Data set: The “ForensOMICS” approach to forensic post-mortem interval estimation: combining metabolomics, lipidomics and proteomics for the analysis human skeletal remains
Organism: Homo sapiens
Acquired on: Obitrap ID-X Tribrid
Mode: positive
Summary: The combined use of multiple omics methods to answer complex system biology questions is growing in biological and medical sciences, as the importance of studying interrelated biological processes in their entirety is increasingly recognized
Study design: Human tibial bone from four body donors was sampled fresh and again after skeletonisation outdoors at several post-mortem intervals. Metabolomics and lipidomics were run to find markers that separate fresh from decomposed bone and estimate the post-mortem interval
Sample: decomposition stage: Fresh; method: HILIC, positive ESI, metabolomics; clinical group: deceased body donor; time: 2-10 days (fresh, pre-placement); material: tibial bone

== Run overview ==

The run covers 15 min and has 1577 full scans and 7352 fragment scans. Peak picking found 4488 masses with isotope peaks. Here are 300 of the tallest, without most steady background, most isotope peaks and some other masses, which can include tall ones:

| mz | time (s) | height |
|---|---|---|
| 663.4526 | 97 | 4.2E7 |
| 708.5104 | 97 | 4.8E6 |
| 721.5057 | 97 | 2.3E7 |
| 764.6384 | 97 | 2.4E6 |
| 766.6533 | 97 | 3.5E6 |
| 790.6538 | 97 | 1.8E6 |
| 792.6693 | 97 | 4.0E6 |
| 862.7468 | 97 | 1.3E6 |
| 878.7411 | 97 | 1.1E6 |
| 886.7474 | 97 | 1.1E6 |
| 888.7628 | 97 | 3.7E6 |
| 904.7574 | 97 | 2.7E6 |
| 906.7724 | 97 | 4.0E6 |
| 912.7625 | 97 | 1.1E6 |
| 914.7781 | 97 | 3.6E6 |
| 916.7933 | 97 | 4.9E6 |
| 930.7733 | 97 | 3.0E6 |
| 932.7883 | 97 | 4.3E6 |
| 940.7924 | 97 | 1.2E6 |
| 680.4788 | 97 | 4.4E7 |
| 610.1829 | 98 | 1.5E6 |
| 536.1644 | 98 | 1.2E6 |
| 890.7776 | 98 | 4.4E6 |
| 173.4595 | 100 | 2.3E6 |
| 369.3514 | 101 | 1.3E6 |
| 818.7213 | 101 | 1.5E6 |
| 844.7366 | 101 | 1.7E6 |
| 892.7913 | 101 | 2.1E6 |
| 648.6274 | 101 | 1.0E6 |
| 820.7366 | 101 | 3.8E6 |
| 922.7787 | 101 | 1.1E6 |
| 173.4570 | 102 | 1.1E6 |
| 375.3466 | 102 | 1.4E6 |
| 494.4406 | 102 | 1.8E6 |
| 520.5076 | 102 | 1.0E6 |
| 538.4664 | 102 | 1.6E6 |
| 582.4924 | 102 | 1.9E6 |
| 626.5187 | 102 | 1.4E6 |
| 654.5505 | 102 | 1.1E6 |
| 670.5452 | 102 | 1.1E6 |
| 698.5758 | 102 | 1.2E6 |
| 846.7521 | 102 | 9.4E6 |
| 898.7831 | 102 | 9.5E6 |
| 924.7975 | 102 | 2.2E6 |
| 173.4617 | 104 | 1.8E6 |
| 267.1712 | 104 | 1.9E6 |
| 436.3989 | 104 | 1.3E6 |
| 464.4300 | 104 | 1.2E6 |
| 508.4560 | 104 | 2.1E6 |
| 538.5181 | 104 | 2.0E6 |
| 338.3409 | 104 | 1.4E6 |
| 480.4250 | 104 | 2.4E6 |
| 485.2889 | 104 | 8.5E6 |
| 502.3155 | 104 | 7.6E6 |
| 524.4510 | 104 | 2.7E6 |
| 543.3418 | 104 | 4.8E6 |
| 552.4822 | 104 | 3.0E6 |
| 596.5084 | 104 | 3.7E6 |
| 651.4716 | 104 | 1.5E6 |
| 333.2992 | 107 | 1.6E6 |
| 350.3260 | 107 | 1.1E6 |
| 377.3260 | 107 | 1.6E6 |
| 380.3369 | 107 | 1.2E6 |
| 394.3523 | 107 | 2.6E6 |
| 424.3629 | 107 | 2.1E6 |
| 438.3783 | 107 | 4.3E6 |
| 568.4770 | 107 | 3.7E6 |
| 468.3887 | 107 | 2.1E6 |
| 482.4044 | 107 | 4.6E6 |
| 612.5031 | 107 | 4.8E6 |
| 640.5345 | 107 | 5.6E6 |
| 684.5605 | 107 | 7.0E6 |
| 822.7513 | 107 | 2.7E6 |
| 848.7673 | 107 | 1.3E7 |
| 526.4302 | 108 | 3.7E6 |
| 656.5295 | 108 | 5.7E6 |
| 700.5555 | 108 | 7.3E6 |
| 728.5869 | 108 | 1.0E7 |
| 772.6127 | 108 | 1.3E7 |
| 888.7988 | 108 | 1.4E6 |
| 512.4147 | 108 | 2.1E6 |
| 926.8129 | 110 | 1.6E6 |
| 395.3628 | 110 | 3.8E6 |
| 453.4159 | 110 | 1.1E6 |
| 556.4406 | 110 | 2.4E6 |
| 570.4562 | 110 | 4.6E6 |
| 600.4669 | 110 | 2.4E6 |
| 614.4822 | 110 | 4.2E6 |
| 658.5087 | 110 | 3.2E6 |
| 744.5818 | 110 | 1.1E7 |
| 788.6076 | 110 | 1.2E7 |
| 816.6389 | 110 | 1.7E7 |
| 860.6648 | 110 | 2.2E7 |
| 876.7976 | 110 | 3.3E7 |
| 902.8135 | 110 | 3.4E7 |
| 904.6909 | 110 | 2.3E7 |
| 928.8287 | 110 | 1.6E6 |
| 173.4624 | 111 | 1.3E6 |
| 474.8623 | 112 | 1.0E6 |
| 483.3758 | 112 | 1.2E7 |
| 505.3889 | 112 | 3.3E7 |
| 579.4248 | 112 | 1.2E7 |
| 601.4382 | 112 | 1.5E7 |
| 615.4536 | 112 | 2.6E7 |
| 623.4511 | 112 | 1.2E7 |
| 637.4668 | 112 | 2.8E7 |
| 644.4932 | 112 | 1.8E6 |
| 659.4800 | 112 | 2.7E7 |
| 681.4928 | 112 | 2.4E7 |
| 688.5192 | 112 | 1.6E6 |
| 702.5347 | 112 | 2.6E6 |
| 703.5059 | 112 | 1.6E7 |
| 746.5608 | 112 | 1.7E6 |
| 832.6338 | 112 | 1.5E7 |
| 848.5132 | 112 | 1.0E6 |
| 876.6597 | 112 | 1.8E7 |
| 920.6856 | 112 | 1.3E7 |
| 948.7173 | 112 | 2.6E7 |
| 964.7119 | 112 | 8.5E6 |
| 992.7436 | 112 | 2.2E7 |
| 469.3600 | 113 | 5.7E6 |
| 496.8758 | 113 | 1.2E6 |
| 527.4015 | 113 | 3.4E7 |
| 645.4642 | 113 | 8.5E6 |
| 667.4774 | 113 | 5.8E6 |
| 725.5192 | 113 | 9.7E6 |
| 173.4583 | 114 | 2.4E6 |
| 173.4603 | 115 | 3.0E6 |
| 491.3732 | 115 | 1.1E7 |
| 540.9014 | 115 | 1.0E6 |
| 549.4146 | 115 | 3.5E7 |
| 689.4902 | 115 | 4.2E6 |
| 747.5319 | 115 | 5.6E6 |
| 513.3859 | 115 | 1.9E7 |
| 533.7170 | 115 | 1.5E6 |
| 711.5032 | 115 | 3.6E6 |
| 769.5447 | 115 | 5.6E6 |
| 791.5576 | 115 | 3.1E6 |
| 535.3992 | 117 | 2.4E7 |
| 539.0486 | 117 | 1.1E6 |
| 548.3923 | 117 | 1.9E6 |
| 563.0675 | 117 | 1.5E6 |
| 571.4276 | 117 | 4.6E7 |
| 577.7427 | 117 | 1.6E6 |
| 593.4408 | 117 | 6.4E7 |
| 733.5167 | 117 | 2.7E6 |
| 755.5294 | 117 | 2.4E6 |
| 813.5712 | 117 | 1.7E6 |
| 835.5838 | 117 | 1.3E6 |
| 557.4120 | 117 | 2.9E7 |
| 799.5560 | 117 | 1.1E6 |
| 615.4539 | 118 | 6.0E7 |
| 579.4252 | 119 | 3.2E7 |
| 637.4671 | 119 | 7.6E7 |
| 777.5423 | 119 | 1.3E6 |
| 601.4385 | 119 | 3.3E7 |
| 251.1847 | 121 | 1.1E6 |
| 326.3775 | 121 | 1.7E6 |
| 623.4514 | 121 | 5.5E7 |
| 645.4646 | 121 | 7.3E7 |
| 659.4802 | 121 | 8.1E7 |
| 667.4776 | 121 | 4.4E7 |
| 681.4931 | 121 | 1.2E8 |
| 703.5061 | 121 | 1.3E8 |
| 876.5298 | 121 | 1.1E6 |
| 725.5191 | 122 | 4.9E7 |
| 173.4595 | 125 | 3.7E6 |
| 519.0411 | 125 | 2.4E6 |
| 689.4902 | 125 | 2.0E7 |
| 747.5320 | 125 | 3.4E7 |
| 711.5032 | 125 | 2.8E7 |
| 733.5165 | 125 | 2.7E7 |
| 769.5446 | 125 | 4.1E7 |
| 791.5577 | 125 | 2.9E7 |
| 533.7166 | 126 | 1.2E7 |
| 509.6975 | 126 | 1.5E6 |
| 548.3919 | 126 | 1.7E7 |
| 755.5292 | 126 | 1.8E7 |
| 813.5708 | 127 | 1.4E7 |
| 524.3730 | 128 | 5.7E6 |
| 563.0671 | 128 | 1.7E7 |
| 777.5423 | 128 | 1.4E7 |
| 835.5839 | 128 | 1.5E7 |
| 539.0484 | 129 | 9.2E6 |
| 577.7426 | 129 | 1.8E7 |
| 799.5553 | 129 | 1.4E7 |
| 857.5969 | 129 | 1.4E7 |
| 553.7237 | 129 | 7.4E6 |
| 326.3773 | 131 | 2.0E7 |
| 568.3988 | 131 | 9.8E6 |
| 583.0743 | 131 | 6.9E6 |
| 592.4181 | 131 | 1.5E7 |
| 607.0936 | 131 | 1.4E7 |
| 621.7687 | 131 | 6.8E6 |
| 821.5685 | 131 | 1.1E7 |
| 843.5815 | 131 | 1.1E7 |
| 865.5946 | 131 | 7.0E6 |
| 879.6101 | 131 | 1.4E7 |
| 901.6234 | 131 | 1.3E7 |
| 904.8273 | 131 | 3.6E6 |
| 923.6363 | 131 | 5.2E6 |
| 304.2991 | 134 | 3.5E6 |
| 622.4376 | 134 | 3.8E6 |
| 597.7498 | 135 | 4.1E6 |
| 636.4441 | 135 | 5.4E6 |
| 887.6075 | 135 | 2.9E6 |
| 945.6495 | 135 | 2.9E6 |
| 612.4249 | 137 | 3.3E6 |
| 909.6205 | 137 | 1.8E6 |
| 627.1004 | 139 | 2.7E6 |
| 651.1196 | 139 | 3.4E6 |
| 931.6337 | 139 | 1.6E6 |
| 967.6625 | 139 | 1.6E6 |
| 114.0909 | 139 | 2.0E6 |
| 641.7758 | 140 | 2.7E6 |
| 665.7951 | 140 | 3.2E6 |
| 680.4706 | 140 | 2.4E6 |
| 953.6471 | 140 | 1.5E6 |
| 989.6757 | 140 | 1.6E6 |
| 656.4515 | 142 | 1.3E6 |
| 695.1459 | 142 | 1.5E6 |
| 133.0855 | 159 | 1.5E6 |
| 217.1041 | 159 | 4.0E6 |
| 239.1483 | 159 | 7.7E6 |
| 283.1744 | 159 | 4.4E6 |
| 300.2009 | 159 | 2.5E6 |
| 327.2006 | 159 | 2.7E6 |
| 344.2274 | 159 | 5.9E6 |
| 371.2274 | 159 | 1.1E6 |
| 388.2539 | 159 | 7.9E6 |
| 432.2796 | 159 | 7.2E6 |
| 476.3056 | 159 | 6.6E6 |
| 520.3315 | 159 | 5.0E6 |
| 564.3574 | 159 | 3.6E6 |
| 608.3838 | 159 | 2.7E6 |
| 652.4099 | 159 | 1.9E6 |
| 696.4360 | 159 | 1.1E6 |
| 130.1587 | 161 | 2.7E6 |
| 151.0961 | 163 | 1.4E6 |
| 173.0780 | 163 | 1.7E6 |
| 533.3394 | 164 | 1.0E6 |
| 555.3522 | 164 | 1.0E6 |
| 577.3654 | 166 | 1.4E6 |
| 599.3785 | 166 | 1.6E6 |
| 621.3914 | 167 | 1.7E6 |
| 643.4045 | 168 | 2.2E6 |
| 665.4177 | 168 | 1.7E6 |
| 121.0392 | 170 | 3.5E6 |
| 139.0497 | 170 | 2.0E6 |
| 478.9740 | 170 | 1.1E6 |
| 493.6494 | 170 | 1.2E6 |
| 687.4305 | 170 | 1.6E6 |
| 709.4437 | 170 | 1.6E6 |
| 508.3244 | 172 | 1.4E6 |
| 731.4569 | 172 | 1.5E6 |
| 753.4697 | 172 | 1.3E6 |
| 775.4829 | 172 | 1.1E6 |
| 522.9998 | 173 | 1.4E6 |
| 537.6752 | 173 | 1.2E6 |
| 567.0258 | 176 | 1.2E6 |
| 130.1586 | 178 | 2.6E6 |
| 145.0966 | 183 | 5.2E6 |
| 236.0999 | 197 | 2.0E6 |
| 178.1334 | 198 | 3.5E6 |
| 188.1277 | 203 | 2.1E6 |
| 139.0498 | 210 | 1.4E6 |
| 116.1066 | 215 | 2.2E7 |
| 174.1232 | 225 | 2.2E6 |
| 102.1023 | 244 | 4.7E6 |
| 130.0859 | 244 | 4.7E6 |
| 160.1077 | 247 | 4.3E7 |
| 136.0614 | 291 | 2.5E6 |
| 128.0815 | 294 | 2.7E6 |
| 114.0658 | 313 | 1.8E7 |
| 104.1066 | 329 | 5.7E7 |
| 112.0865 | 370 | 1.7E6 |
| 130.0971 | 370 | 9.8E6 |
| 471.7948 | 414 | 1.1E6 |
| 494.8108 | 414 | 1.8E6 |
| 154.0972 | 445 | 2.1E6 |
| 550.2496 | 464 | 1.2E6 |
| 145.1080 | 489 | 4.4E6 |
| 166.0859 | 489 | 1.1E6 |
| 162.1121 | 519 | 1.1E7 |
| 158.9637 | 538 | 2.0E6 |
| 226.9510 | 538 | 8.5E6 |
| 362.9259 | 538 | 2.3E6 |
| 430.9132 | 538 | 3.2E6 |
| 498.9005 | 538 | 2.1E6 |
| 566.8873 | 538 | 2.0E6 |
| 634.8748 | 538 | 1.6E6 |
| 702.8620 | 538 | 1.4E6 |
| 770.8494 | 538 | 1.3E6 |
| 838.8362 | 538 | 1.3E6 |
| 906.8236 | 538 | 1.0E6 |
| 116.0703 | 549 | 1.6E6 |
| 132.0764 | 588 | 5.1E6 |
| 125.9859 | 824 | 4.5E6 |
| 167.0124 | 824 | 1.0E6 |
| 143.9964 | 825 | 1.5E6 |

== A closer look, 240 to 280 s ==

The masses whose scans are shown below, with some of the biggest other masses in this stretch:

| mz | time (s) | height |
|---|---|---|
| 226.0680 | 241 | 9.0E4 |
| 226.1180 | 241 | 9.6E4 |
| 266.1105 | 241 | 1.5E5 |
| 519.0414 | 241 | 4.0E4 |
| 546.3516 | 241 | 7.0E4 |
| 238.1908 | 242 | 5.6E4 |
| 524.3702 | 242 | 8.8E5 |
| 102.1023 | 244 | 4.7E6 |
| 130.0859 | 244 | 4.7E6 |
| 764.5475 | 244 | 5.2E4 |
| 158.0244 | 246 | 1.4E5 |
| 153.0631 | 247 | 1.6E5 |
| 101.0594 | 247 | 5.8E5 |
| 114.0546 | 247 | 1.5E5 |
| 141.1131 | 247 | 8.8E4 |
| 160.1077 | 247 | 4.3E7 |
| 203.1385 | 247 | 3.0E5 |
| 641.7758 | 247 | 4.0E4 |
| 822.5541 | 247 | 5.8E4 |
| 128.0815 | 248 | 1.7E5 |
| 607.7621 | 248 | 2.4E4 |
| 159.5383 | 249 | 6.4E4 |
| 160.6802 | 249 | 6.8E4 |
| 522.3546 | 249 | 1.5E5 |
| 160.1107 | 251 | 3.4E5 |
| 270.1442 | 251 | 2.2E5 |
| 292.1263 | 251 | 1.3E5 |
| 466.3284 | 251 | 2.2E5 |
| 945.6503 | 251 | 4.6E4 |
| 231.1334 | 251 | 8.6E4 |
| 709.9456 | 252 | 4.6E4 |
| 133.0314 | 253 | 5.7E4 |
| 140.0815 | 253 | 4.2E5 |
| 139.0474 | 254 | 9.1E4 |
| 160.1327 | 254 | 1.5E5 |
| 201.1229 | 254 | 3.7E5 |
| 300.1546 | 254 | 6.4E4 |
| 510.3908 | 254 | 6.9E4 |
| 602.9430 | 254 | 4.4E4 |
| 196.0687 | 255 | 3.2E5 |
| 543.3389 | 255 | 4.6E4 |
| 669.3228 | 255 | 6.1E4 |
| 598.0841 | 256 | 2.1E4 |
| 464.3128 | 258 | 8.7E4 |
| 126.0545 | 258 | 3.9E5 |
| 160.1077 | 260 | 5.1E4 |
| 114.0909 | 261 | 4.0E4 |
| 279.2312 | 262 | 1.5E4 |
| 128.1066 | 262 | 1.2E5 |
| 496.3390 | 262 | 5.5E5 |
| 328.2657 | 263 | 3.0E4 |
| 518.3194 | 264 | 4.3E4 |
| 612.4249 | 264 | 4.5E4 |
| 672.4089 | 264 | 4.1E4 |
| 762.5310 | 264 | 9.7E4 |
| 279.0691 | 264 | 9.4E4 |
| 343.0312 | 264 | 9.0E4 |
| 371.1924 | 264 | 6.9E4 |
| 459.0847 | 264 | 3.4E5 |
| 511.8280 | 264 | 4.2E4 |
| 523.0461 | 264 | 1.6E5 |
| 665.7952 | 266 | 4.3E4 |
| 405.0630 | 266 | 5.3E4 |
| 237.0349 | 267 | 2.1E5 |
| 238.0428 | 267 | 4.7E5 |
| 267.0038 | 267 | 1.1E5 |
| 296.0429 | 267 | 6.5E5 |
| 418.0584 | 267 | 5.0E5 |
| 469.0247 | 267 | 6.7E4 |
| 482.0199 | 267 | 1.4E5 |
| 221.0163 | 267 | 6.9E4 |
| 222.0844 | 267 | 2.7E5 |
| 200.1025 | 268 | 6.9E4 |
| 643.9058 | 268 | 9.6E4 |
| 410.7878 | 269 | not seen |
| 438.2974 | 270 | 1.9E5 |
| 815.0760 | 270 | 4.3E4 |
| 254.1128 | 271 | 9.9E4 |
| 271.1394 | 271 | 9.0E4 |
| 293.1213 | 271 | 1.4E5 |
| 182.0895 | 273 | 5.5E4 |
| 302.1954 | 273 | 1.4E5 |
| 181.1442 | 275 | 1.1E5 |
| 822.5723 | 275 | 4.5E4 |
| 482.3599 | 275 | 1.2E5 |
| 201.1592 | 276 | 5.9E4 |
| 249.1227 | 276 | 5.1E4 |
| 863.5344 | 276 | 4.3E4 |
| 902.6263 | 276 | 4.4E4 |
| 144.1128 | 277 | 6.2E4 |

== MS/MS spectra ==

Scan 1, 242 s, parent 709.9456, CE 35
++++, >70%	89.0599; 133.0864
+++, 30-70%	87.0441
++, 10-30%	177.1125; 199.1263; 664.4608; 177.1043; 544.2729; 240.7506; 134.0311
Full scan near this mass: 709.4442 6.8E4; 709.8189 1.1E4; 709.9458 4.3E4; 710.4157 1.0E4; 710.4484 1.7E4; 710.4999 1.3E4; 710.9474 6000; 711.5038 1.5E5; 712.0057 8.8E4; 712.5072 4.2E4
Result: No confident match or formula. The spectrum may be mixed.

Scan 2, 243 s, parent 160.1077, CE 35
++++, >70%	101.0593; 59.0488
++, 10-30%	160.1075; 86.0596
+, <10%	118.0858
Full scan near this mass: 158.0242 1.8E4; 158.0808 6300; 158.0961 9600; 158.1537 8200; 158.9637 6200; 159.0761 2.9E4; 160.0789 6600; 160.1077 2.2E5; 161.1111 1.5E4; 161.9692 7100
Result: Likely formula C6H13N3O2 ([M+H]+, ion C6H14N3O2+). (p = 1.00). Class: Carboxylic acids and derivatives.
Peak formulas, by exact mass: 160.1075: precursor; 118.0858: C5H12NO2+ (CH2N2 lost); 101.0593: C5H9O2+ (CH5N3 lost); 86.0596: C4H8NO+ (C2H6N2O lost); 59.0488: C3H7O+
Chance of each structure for C6H13N3O2 [M+H]+: 0.49 Guanidinobutyric acid methyl ester, COC(=O)CCCNC(=N)N; 0.51 not listed

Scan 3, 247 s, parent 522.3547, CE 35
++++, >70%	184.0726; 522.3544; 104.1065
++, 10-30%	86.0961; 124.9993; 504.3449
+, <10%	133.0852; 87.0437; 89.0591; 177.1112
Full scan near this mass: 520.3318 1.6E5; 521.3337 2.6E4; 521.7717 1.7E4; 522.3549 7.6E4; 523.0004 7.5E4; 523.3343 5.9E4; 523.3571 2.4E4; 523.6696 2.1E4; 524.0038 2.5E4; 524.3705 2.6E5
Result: The ion is C26H53NO7P+. (p = 1.00). Class: Glycerophospholipids.
Peak formulas, by exact mass: 522.3544: precursor; 504.3449: C26H51NO6P+ (H2O lost); 184.0726: C5H15NO4P+; 124.9993: C2H6O4P+; 104.1065: C5H14NO+; 87.0437: C4H7O2+; 86.0961: C5H12N+

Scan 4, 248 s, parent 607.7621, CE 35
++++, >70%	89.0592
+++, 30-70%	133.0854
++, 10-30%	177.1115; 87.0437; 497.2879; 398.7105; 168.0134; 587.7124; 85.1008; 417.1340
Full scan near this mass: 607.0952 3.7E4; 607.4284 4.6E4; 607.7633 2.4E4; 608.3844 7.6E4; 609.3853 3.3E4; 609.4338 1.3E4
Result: Unknown. The spectrum may be mixed.

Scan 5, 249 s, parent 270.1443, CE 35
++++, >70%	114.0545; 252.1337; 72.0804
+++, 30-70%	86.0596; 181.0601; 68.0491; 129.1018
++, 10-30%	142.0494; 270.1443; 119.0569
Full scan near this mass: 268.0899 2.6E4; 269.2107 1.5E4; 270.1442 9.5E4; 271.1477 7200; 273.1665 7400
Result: Likely formula C12H19N3O4 ([M+H]+, ion C12H20N3O4+). (p = 0.98). Class: Carboxylic acids and derivatives.
Peak formulas, by exact mass: 270.1443: precursor; 252.1337: C12H18N3O3+ (H2O lost); 181.0601: C8H9N2O3+ (C4H11NO lost); 142.0494: C6H8NO3+; 129.1018: C6H13N2O+; 114.0545: C5H8NO2+; 86.0596: C4H8NO+; 72.0804: C4H10N+; 68.0491: C4H6N+

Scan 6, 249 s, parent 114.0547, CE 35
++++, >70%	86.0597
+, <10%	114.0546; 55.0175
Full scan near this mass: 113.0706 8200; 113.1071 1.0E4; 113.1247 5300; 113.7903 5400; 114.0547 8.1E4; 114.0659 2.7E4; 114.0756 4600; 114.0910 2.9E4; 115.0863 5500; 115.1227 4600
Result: The ion is C5H8NO2+. (p = 1.00).
Peak formulas, by exact mass: 114.0546: precursor; 86.0597: C4H8NO+ (CO lost); 55.0175: C3H3O+ (C2H5NO lost)
Chance of each structure: 0.22 5-aminolevulinic acid, NCC(=O)CCC(=O)O as [M+H-H2O]+; 0.08 N=C1CCCC(=O)O1 as [M+H]+ (in silico); 0.07 Glutarimide, O=C1CCCC(=O)N1 as [M+H]+; 0.63 not listed

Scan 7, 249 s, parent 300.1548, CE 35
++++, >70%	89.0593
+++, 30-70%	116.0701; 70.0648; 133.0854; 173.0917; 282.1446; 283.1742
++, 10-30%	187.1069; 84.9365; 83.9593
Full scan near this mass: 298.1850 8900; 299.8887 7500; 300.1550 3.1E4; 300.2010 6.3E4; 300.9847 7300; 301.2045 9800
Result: Likely formula C13H21N3O5 ([M+H]+, ion C13H22N3O5+). (p = 0.96). Class: Carboxylic acids and derivatives.
Peak formulas, by exact mass: 282.1446: C13H20N3O4+ (H2O lost); 187.1069: C8H15N2O3+; 173.0917: C7H13N2O3+; 133.0854: C6H13O3+; 116.0701: C5H10NO2+; 89.0593: C4H9O2+; 70.0648: C4H8N+
Chance of each structure for C13H21N3O5 [M+H]+: 0.17 CC(C)C(NC=O)C(=O)NCC(=O)N1CCCC1C(=O)O (in silico); 0.83 not listed

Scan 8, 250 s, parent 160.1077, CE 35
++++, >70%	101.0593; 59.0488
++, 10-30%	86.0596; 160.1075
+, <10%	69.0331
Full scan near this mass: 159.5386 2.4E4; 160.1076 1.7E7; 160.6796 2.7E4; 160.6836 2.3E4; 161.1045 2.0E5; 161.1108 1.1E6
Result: Likely formula C6H13N3O2 ([M+H]+, ion C6H14N3O2+). (p = 1.00). Class: Carboxylic acids and derivatives.
Peak formulas, by exact mass: 160.1075: precursor; 101.0593: C5H9O2+ (CH5N3 lost); 86.0596: C4H8NO+ (C2H6N2O lost); 69.0331: C4H5O+ (C2H9N3O lost); 59.0488: C3H7O+
Chance of each structure for C6H13N3O2 [M+H]+: 0.49 Guanidinobutyric acid methyl ester, COC(=O)CCCNC(=N)N; 0.51 not listed

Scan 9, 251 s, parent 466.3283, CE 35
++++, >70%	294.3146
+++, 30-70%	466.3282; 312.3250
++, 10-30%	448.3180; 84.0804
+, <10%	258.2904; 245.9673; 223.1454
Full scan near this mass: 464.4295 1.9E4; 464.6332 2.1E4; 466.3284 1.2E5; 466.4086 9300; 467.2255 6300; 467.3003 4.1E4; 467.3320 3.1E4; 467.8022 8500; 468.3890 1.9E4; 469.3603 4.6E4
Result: Likely formula C23H48NO6P ([M+H]+, ion C23H49NO6P+). (p = 0.95). Class: Glycerophospholipids.
Peak formulas, by exact mass: 466.3282: precursor; 448.3180: C23H47NO5P+ (H2O lost); 312.3250: C20H42NO+; 294.3146: C20H40N+; 223.1454: C10H24O3P+; 84.0804: C5H10N+

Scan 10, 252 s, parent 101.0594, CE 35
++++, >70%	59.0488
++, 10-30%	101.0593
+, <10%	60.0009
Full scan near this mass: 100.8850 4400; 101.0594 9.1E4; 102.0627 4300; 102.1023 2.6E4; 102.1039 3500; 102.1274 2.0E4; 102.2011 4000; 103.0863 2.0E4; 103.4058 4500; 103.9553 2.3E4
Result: Comes out with scan 2, whose fragments include this mass, so it may be a piece formed before the scan. Going by this scan only: The ion is C5H9O2+. Possibly formed in the source. (p = 0.98).
Peak formulas, by exact mass: 101.0593: precursor; 59.0488: C3H7O+ (C2H2O lost)

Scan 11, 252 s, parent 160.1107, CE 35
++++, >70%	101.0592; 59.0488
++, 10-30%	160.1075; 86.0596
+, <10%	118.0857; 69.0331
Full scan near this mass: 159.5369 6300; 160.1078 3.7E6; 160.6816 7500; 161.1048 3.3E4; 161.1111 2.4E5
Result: Unassigned.

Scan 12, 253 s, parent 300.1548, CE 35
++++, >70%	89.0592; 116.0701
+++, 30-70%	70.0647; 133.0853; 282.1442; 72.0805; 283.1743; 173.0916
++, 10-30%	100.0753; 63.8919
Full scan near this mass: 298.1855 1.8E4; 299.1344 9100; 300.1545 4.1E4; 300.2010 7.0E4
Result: Likely formula C13H21N3O5 ([M+H]+, ion C13H22N3O5+). (p = 0.96). Class: Carboxylic acids and derivatives.
Peak formulas, by exact mass: 282.1442: C13H20N3O4+ (H2O lost); 173.0916: C7H13N2O3+; 133.0853: C6H13O3+; 116.0701: C5H10NO2+; 100.0753: C5H10NO+; 89.0592: C4H9O2+; 72.0805: C4H10N+; 70.0647: C4H8N+
Chance of each structure for C13H21N3O5 [M+H]+: 0.17 CC(C)C(NC=O)C(=O)NCC(=O)N1CCCC1C(=O)O (in silico); 0.83 not listed

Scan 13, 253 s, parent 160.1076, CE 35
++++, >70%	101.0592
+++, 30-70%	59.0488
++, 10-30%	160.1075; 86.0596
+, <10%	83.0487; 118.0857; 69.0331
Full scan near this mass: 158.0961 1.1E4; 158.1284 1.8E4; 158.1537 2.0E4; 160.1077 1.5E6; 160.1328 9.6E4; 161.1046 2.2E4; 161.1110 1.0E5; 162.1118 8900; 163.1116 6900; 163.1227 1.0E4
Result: Likely formula C6H13N3O2 ([M+H]+, ion C6H14N3O2+). (p = 1.00). Class: Carboxylic acids and derivatives.
Peak formulas, by exact mass: 160.1075: precursor; 118.0857: C5H12NO2+ (CH2N2 lost); 101.0592: C5H9O2+ (CH5N3 lost); 86.0596: C4H8NO+ (C2H6N2O lost); 83.0487: C5H7O+ (CH7N3O lost); 69.0331: C4H5O+ (C2H9N3O lost); 59.0488: C3H7O+
Chance of each structure for C6H13N3O2 [M+H]+: 0.49 Guanidinobutyric acid methyl ester, COC(=O)CCCNC(=N)N; 0.51 not listed

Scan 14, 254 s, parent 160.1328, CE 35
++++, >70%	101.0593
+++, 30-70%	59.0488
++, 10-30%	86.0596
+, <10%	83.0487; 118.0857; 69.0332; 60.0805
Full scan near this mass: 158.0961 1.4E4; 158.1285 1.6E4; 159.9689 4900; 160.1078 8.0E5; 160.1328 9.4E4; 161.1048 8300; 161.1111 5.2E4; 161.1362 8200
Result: The ion is C8H18NO2+. (p = 1.00).
Peak formulas, by exact mass: 118.0857: C5H12NO2+ (C3H6 lost); 101.0593: C5H9O2+ (C3H9N lost); 86.0596: C4H8NO+ (C4H10O lost); 83.0487: C5H7O+; 69.0332: C4H5O+; 60.0805: C3H10N+; 59.0488: C3H7O+

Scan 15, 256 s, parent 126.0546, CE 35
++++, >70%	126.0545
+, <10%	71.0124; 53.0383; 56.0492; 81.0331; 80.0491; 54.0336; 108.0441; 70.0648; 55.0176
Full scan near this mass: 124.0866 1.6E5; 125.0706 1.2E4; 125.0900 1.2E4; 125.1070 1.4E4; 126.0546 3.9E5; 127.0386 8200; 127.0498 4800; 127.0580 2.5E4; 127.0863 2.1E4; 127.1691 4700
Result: The ion is C6H8NO2+. (p = 1.00).
Peak formulas, by exact mass: 126.0545: precursor; 108.0441: C6H6NO+ (H2O lost); 81.0331: C5H5O+ (CH3NO lost); 80.0491: C5H6N+ (CH2O2 lost); 71.0124: C3H3O2+ (C3H5N lost); 70.0648: C4H8N+ (C2O2 lost); 56.0492: C3H6N+ (C3H2O2 lost); 55.0176: C3H3O+ (C3H5NO lost); 54.0336: C3H4N+ (C3H4O2 lost); 53.0383: C4H5+ (C2H3NO2 lost)

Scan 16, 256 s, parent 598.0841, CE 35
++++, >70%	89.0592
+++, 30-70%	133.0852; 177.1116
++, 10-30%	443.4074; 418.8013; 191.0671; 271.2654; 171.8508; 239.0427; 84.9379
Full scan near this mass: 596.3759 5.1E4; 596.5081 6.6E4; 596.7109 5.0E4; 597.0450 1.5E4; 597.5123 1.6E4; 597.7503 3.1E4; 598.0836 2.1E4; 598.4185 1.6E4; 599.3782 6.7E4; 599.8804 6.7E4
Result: No annotation. The spectrum may be mixed.

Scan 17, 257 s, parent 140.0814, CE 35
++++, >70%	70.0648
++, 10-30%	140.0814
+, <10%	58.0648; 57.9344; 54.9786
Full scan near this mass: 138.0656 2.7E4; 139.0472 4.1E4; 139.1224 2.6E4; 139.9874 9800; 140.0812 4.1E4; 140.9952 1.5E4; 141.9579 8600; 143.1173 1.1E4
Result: The ion is C6H10N3O+. (p = 1.00).
Peak formulas, by exact mass: 140.0814: precursor; 70.0648: C4H8N+ (C2H2N2O lost); 58.0648: C3H8N+ (C3H2N2O lost)

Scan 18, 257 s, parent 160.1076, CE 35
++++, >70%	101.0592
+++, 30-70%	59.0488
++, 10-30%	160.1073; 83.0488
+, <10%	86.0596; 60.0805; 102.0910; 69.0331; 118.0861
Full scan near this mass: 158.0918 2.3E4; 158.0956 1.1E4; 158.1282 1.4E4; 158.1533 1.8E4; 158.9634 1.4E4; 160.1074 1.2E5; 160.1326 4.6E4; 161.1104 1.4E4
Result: Likely formula C6H13N3O2 ([M+H]+, ion C6H14N3O2+). (p = 0.99). Class: Carboxylic acids and derivatives.
Peak formulas, by exact mass: 160.1073: precursor; 118.0861: C5H12NO2+ (CH2N2 lost); 102.0910: C5H12NO+ (CH2N2O lost); 101.0592: C5H9O2+ (CH5N3 lost); 86.0596: C4H8NO+ (C2H6N2O lost); 83.0488: C5H7O+ (CH7N3O lost); 69.0331: C4H5O+ (C2H9N3O lost); 60.0805: C3H10N+; 59.0488: C3H7O+
Chance of each structure for C6H13N3O2 [M+H]+: 0.49 Guanidinobutyric acid methyl ester, COC(=O)CCCNC(=N)N; 0.51 not listed

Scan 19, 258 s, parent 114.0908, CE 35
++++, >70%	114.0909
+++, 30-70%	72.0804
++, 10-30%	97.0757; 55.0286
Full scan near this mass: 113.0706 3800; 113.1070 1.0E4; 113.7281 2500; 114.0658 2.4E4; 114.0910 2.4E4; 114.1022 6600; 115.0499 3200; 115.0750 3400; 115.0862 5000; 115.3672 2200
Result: The ion is C6H12NO+. (p = 0.98).
Peak formulas, by exact mass: 114.0909: precursor; 72.0804: C4H10N+ (C2H2O lost)

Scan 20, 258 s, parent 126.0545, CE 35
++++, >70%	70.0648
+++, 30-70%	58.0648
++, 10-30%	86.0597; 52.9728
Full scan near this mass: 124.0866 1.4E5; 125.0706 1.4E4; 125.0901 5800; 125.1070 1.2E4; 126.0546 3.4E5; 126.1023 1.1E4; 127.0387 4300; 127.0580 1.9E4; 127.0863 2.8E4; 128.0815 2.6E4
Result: The ion is C6H8NO2+. (p = 0.99).
Peak formulas, by exact mass: 70.0648: C4H8N+ (C2O2 lost)

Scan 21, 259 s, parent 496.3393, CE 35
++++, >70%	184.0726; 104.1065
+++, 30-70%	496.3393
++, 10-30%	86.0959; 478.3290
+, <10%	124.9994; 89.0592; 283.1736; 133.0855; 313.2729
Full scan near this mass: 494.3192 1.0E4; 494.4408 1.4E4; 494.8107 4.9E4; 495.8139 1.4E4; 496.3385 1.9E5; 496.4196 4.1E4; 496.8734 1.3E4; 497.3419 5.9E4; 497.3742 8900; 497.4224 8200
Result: [M+H]+ of LPC 16:0, C24H50NO7P (rule-based lipid annotation).
Peak formulas, by exact mass: 496.3393: precursor; 478.3290: C24H49NO6P+ (H2O lost); 313.2729: C19H37O3+; 184.0726: C5H15NO4P+; 124.9994: C2H6O4P+; 104.1065: C5H14NO+; 86.0959: C5H12N+

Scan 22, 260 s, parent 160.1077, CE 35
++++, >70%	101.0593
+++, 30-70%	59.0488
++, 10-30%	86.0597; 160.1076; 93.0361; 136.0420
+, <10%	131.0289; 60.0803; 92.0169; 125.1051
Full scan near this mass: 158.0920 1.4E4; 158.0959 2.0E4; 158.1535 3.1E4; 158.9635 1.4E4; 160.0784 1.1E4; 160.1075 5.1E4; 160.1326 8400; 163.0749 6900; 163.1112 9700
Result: Likely formula C6H13N3O2 ([M+H]+, ion C6H14N3O2+). (p = 0.96). Class: Carboxylic acids and derivatives.
Peak formulas, by exact mass: 160.1076: precursor; 101.0593: C5H9O2+ (CH5N3 lost); 86.0597: C4H8NO+ (C2H6N2O lost); 60.0803: C3H10N+; 59.0488: C3H7O+
Chance of each structure for C6H13N3O2 [M+H]+: 0.48 Guanidinobutyric acid methyl ester, COC(=O)CCCNC(=N)N; 0.52 not listed

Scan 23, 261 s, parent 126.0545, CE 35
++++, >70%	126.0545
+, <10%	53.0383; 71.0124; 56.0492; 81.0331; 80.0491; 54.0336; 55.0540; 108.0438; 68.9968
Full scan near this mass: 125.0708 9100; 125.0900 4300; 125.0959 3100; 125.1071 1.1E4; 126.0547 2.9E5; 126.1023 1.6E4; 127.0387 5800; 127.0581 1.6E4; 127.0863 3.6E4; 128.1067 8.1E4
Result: Likely formula C6H7NO2 ([M+H]+, ion C6H8NO2+). (p = 0.99).
Peak formulas, by exact mass: 126.0545: precursor; 108.0438: C6H6NO+ (H2O lost); 81.0331: C5H5O+ (CH3NO lost); 80.0491: C5H6N+ (CH2O2 lost); 71.0124: C3H3O2+ (C3H5N lost); 68.9968: C3HO2+ (C3H7N lost); 56.0492: C3H6N+ (C3H2O2 lost); 55.0540: C4H7+ (C2HNO2 lost); 54.0336: C3H4N+ (C3H4O2 lost); 53.0383: C4H5+ (C2H3NO2 lost)
Chance of each structure for C6H7NO2 [M+H]+: 0.06 2-methyl-4H-1,4-oxazepin-5-one, CC1=CNC(=O)C=CO1; 0.04 Cc1occc(=O)c1N (in silico); 0.03 Cc1c(N)occc1=O (in silico); 0.87 not listed

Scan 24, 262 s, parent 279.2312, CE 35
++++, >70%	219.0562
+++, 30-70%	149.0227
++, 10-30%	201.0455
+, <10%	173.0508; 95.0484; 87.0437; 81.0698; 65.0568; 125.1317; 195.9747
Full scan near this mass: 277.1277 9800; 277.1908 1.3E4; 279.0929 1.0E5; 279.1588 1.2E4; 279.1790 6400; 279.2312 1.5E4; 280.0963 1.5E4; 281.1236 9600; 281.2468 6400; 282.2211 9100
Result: The ion is C18H31O2+. A better scan would help confirm this. Much of the strong signal is not assigned to this ion. The spectrum may be mixed.

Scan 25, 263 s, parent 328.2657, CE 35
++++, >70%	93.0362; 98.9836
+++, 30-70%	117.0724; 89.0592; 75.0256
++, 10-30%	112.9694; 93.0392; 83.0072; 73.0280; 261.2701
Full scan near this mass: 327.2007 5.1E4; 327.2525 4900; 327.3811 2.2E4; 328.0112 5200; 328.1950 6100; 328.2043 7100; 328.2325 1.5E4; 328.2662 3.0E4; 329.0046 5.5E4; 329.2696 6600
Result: No annotation. The spectrum may be mixed.

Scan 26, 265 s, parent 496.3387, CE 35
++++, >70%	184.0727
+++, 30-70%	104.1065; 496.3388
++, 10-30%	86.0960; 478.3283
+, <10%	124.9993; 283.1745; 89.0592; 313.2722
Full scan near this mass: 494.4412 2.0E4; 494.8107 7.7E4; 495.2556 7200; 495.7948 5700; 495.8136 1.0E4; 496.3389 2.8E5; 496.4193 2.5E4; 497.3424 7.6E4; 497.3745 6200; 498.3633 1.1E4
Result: Lipid: LPC 16:0 (C24H50NO7P, [M+H]+).
Peak formulas, by exact mass: 496.3388: precursor; 478.3283: C24H49NO6P+ (H2O lost); 313.2722: C19H37O3+; 184.0727: C5H15NO4P+; 124.9993: C2H6O4P+; 104.1065: C5H14NO+; 86.0960: C5H12N+

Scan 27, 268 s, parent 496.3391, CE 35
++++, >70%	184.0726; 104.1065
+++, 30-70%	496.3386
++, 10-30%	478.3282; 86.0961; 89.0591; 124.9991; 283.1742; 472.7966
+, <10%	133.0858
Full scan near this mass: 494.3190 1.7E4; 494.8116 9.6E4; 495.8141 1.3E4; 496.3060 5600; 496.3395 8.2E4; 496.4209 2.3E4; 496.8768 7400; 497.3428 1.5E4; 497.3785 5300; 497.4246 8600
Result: [M+H]+ of LPC 16:0, C24H50NO7P (rule-based lipid annotation).
Peak formulas, by exact mass: 496.3386: precursor; 478.3282: C24H49NO6P+ (H2O lost); 184.0726: C5H15NO4P+; 124.9991: C2H6O4P+; 104.1065: C5H14NO+; 86.0961: C5H12N+

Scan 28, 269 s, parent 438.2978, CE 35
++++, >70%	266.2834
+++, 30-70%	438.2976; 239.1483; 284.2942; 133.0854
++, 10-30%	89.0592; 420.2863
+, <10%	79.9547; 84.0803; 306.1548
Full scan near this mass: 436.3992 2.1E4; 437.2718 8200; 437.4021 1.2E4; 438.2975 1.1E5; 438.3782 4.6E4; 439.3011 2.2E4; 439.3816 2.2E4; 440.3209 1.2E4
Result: Level 3: C21H44NO6P | [M+H]+ | LPE O-16:1 or isomer. (ether lysophosphatidylethanolamine).
Peak formulas, by exact mass: 438.2976: precursor; 284.2942: C18H38NO+; 266.2834: C18H36N+

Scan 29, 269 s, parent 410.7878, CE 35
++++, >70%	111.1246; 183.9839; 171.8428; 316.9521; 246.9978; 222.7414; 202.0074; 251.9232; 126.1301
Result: Likely inorganic or metal-containing ion. A better scan would help confirm this. (p = 0.78)

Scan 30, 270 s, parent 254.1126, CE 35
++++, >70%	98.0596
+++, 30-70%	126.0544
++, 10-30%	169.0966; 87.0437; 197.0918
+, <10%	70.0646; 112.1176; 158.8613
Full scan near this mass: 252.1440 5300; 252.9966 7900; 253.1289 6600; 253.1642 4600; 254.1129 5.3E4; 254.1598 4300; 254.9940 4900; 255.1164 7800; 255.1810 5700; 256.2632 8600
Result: The ion is C11H16N3O4+. (p = 0.99). Class: Carboxylic acids and derivatives.
Peak formulas, by exact mass: 197.0918: C9H13N2O3+ (C2H3NO lost); 169.0966: C8H13N2O2+ (C3H3NO2 lost); 126.0544: C6H8NO2+; 98.0596: C5H8NO+; 87.0437: C4H7O2+; 70.0646: C4H8N+

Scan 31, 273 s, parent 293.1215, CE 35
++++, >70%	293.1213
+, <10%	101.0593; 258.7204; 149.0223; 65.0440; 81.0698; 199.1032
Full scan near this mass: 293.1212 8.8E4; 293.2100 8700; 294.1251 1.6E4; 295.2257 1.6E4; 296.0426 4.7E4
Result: Tentative composition C11H18N4NaO4+. A better scan would help confirm this. (p = 0.81).
Peak formulas, by exact mass: 293.1213: precursor; 149.0223: C8H5O3+; 101.0593: C5H9O2+; 81.0698: C6H9+

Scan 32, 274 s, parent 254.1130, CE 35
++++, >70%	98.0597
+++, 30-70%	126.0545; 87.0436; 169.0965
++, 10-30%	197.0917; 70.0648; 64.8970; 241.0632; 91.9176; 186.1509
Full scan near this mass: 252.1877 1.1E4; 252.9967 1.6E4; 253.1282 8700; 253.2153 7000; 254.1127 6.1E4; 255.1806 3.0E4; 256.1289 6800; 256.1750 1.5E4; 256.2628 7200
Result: The ion is C11H16N3O4+. (p = 0.99). Class: Carboxylic acids and derivatives.
Peak formulas, by exact mass: 197.0917: C9H13N2O3+ (C2H3NO lost); 169.0965: C8H13N2O2+ (C3H3NO2 lost); 126.0545: C6H8NO2+; 98.0597: C5H8NO+; 87.0436: C4H7O2+; 70.0648: C4H8N+

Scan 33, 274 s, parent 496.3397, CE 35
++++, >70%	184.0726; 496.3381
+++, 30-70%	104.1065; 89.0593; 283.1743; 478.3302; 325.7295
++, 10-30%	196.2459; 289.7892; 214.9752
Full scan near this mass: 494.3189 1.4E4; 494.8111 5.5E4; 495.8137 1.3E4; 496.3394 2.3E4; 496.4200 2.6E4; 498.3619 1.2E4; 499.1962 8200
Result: The ion is C24H51NO7P+. The spectrum may be mixed.

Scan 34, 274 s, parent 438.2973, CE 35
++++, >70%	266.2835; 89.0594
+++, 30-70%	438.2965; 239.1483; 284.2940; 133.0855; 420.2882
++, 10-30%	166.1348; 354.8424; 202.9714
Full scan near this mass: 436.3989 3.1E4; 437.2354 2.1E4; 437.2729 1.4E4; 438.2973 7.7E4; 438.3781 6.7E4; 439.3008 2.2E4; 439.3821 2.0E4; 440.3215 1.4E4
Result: [M+H]+ of LPE O-16:1, C21H44NO6P. (p = 0.92).
Peak formulas, by exact mass: 438.2965: precursor; 284.2940: C18H38NO+; 266.2835: C18H36N+

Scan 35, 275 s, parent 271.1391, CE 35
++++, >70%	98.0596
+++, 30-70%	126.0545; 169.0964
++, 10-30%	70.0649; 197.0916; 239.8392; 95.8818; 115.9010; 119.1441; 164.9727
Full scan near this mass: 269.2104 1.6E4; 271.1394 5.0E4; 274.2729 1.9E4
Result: Likely formula C11H18N4O4 ([M+H]+, ion C11H19N4O4+). (p = 0.96). Class: Carboxylic acids and derivatives.
Peak formulas, by exact mass: 197.0916: C9H13N2O3+ (C2H6N2O lost); 169.0964: C8H13N2O2+; 126.0545: C6H8NO2+; 98.0596: C5H8NO+; 70.0649: C4H8N+
Chance of each structure for C11H18N4O4 [M+H]+: 0.15 CC(NC(=O)C1CCCN1C=O)C(=O)NCC(N)=O (in silico); 0.85 not listed

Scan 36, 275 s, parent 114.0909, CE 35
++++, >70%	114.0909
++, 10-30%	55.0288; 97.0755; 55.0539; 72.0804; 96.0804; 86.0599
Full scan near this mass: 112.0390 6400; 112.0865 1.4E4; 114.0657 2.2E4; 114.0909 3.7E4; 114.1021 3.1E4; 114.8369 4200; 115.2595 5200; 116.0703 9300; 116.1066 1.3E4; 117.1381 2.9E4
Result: Likely formula C6H11NO ([M+H]+, ion C6H12NO+). (p = 0.84) The spectrum may be mixed.
Peak formulas, by exact mass: 114.0909: precursor; 96.0804: C6H10N+ (H2O lost); 86.0599: C4H8NO+ (C2H4 lost); 72.0804: C4H10N+ (C2H2O lost); 55.0539: C4H7+ (C2H5NO lost)
Chance of each structure for C6H11NO [M+H]+: 0.12 N-acetylpyrrolidine, CC(=O)N1CCCC1; 0.88 not listed

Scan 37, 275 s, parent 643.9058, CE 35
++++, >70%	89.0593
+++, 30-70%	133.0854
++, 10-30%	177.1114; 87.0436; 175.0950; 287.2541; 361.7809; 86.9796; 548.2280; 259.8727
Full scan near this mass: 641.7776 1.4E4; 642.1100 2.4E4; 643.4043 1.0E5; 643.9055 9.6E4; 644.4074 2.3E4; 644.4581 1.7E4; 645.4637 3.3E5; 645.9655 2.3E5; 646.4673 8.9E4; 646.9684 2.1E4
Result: Not annotated. The spectrum may be mixed.

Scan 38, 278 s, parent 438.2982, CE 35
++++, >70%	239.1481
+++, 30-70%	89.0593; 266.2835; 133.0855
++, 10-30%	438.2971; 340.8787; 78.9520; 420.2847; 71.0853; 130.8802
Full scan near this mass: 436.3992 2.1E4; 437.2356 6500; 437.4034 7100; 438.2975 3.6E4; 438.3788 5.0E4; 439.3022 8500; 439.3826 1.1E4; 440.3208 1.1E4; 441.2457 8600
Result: Tentative composition C21H45NO6P+. The spectrum may be mixed.

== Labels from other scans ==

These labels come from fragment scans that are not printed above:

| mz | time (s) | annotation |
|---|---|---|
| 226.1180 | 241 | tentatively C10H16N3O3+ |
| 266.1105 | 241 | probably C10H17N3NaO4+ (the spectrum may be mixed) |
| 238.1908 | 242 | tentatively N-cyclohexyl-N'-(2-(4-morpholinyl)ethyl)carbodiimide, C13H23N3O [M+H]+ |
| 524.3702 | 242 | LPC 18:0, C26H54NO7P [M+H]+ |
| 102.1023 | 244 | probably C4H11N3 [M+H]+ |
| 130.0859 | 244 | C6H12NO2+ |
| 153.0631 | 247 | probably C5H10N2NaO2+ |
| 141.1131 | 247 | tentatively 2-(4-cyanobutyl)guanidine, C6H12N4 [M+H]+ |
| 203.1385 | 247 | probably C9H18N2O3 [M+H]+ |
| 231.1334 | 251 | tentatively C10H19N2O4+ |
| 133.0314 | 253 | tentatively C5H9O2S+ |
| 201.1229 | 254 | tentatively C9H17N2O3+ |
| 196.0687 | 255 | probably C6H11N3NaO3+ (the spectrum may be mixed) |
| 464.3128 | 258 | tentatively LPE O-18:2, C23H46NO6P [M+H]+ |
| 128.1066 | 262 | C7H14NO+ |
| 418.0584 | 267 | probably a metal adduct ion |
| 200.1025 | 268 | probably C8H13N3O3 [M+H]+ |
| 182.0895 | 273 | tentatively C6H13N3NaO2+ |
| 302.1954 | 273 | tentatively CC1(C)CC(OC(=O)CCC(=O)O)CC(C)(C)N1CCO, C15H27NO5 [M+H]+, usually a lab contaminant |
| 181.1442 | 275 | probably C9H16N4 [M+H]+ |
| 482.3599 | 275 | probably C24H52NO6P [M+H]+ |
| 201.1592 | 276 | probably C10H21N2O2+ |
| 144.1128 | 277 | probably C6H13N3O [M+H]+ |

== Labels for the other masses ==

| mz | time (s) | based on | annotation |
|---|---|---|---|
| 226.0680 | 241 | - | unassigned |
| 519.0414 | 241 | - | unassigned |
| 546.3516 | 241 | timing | probably [M+Na]+ of the molecule that gives 524.3702 (LPC 18:0) |
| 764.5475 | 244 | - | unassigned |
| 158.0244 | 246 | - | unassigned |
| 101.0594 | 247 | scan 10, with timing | C5H9O2+, probably an in-source fragment of the molecule that gives 160.1077 (C6H13N3O2) |
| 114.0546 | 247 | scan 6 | C5H8NO2+ |
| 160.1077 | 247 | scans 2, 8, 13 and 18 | probably C6H13N3O2 [M+H]+ |
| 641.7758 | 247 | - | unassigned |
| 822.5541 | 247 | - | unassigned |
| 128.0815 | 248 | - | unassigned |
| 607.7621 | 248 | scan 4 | unassigned |
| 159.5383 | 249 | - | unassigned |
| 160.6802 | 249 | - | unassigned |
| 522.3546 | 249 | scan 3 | C26H53NO7P+ |
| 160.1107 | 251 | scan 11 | unassigned |
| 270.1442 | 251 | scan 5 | probably C12H19N3O4 [M+H]+ |
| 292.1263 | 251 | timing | probably [M+Na]+ of the molecule that gives 270.1442 (C12H19N3O4) |
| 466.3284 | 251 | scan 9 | probably C23H48NO6P [M+H]+ |
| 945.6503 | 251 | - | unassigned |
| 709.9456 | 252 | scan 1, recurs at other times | unassigned (perhaps background, or a peak's tail) |
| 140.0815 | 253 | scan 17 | C6H10N3O+ |
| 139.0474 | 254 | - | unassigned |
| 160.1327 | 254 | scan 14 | C8H18NO2+ |
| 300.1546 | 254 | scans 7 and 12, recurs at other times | probably C13H21N3O5 [M+H]+ (perhaps background, or a peak's tail) |
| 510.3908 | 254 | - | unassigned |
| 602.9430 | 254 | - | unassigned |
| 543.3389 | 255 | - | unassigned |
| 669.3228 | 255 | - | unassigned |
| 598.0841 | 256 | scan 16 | unassigned |
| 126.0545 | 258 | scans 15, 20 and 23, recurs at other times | probably C6H7NO2 [M+H]+ (perhaps background, or a peak's tail) |
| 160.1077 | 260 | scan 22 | probably C6H13N3O2 [M+H]+ |
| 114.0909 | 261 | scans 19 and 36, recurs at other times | probably C6H11NO [M+H]+ (the spectrum may be mixed) (perhaps background, or a peak's tail) |
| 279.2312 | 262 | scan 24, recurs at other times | probably C18H31O2+ (the spectrum may be mixed) (perhaps background, or a peak's tail) |
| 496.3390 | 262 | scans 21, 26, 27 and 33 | LPC 16:0, C24H50NO7P [M+H]+ |
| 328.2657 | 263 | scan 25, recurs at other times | unassigned (perhaps background, or a peak's tail) |
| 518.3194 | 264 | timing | probably [M+Na]+ of the molecule that gives 496.3390 (LPC 16:0) |
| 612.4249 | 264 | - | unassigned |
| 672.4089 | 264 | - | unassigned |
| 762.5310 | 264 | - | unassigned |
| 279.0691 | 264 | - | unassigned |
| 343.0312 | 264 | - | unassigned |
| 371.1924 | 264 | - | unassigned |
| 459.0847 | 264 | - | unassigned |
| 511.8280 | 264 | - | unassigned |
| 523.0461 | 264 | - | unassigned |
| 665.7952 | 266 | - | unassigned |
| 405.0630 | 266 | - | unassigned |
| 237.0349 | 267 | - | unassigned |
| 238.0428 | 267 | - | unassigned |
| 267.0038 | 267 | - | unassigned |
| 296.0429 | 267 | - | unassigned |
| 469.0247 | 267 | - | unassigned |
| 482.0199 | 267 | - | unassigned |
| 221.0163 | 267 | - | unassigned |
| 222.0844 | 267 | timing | probably [M+Na]+ of the molecule that gives 200.1025 (C8H13N3O3) |
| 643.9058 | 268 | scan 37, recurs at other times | unassigned (perhaps background, or a peak's tail) |
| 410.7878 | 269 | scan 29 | probably an inorganic or metal-containing ion (not in the survey scan, so doubtful) |
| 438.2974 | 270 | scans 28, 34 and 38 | LPE O-16:1, C21H44NO6P [M+H]+ |
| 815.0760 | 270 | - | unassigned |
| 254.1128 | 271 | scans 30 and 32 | C11H16N3O4+ |
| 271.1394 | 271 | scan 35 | probably C11H18N4O4 [M+H]+ |
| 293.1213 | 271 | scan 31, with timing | probably [M+Na]+ of the molecule that gives 271.1394 (C11H18N4O4) |
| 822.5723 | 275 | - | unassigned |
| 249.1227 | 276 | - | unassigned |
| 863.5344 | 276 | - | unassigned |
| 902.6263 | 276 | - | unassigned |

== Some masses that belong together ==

- At 242 s, 2 masses probably come from one molecule, LPC 18:0 (C26H54NO7P): 524.3702 [M+H]+ and 546.3516 [M+Na]+.
- At 247 s, 2 masses probably come from one molecule, C6H13N3O2: 160.1077 [M+H]+ and 101.0594 fragment.
- At 251 s, 2 masses probably come from one molecule, C12H19N3O4: 270.1442 [M+H]+ and 292.1263 [M+Na]+.
- At 262 s, 2 masses probably come from one molecule, LPC 16:0 (C24H50NO7P): 496.3390 [M+H]+ and 518.3194 [M+Na]+.
- At 268 s, 2 masses probably come from one molecule, C8H13N3O3: 200.1025 [M+H]+ and 222.0844 [M+Na]+.
- At 271 s, 2 masses probably come from one molecule, C11H18N4O4: 271.1394 [M+H]+ and 293.1213 [M+Na]+.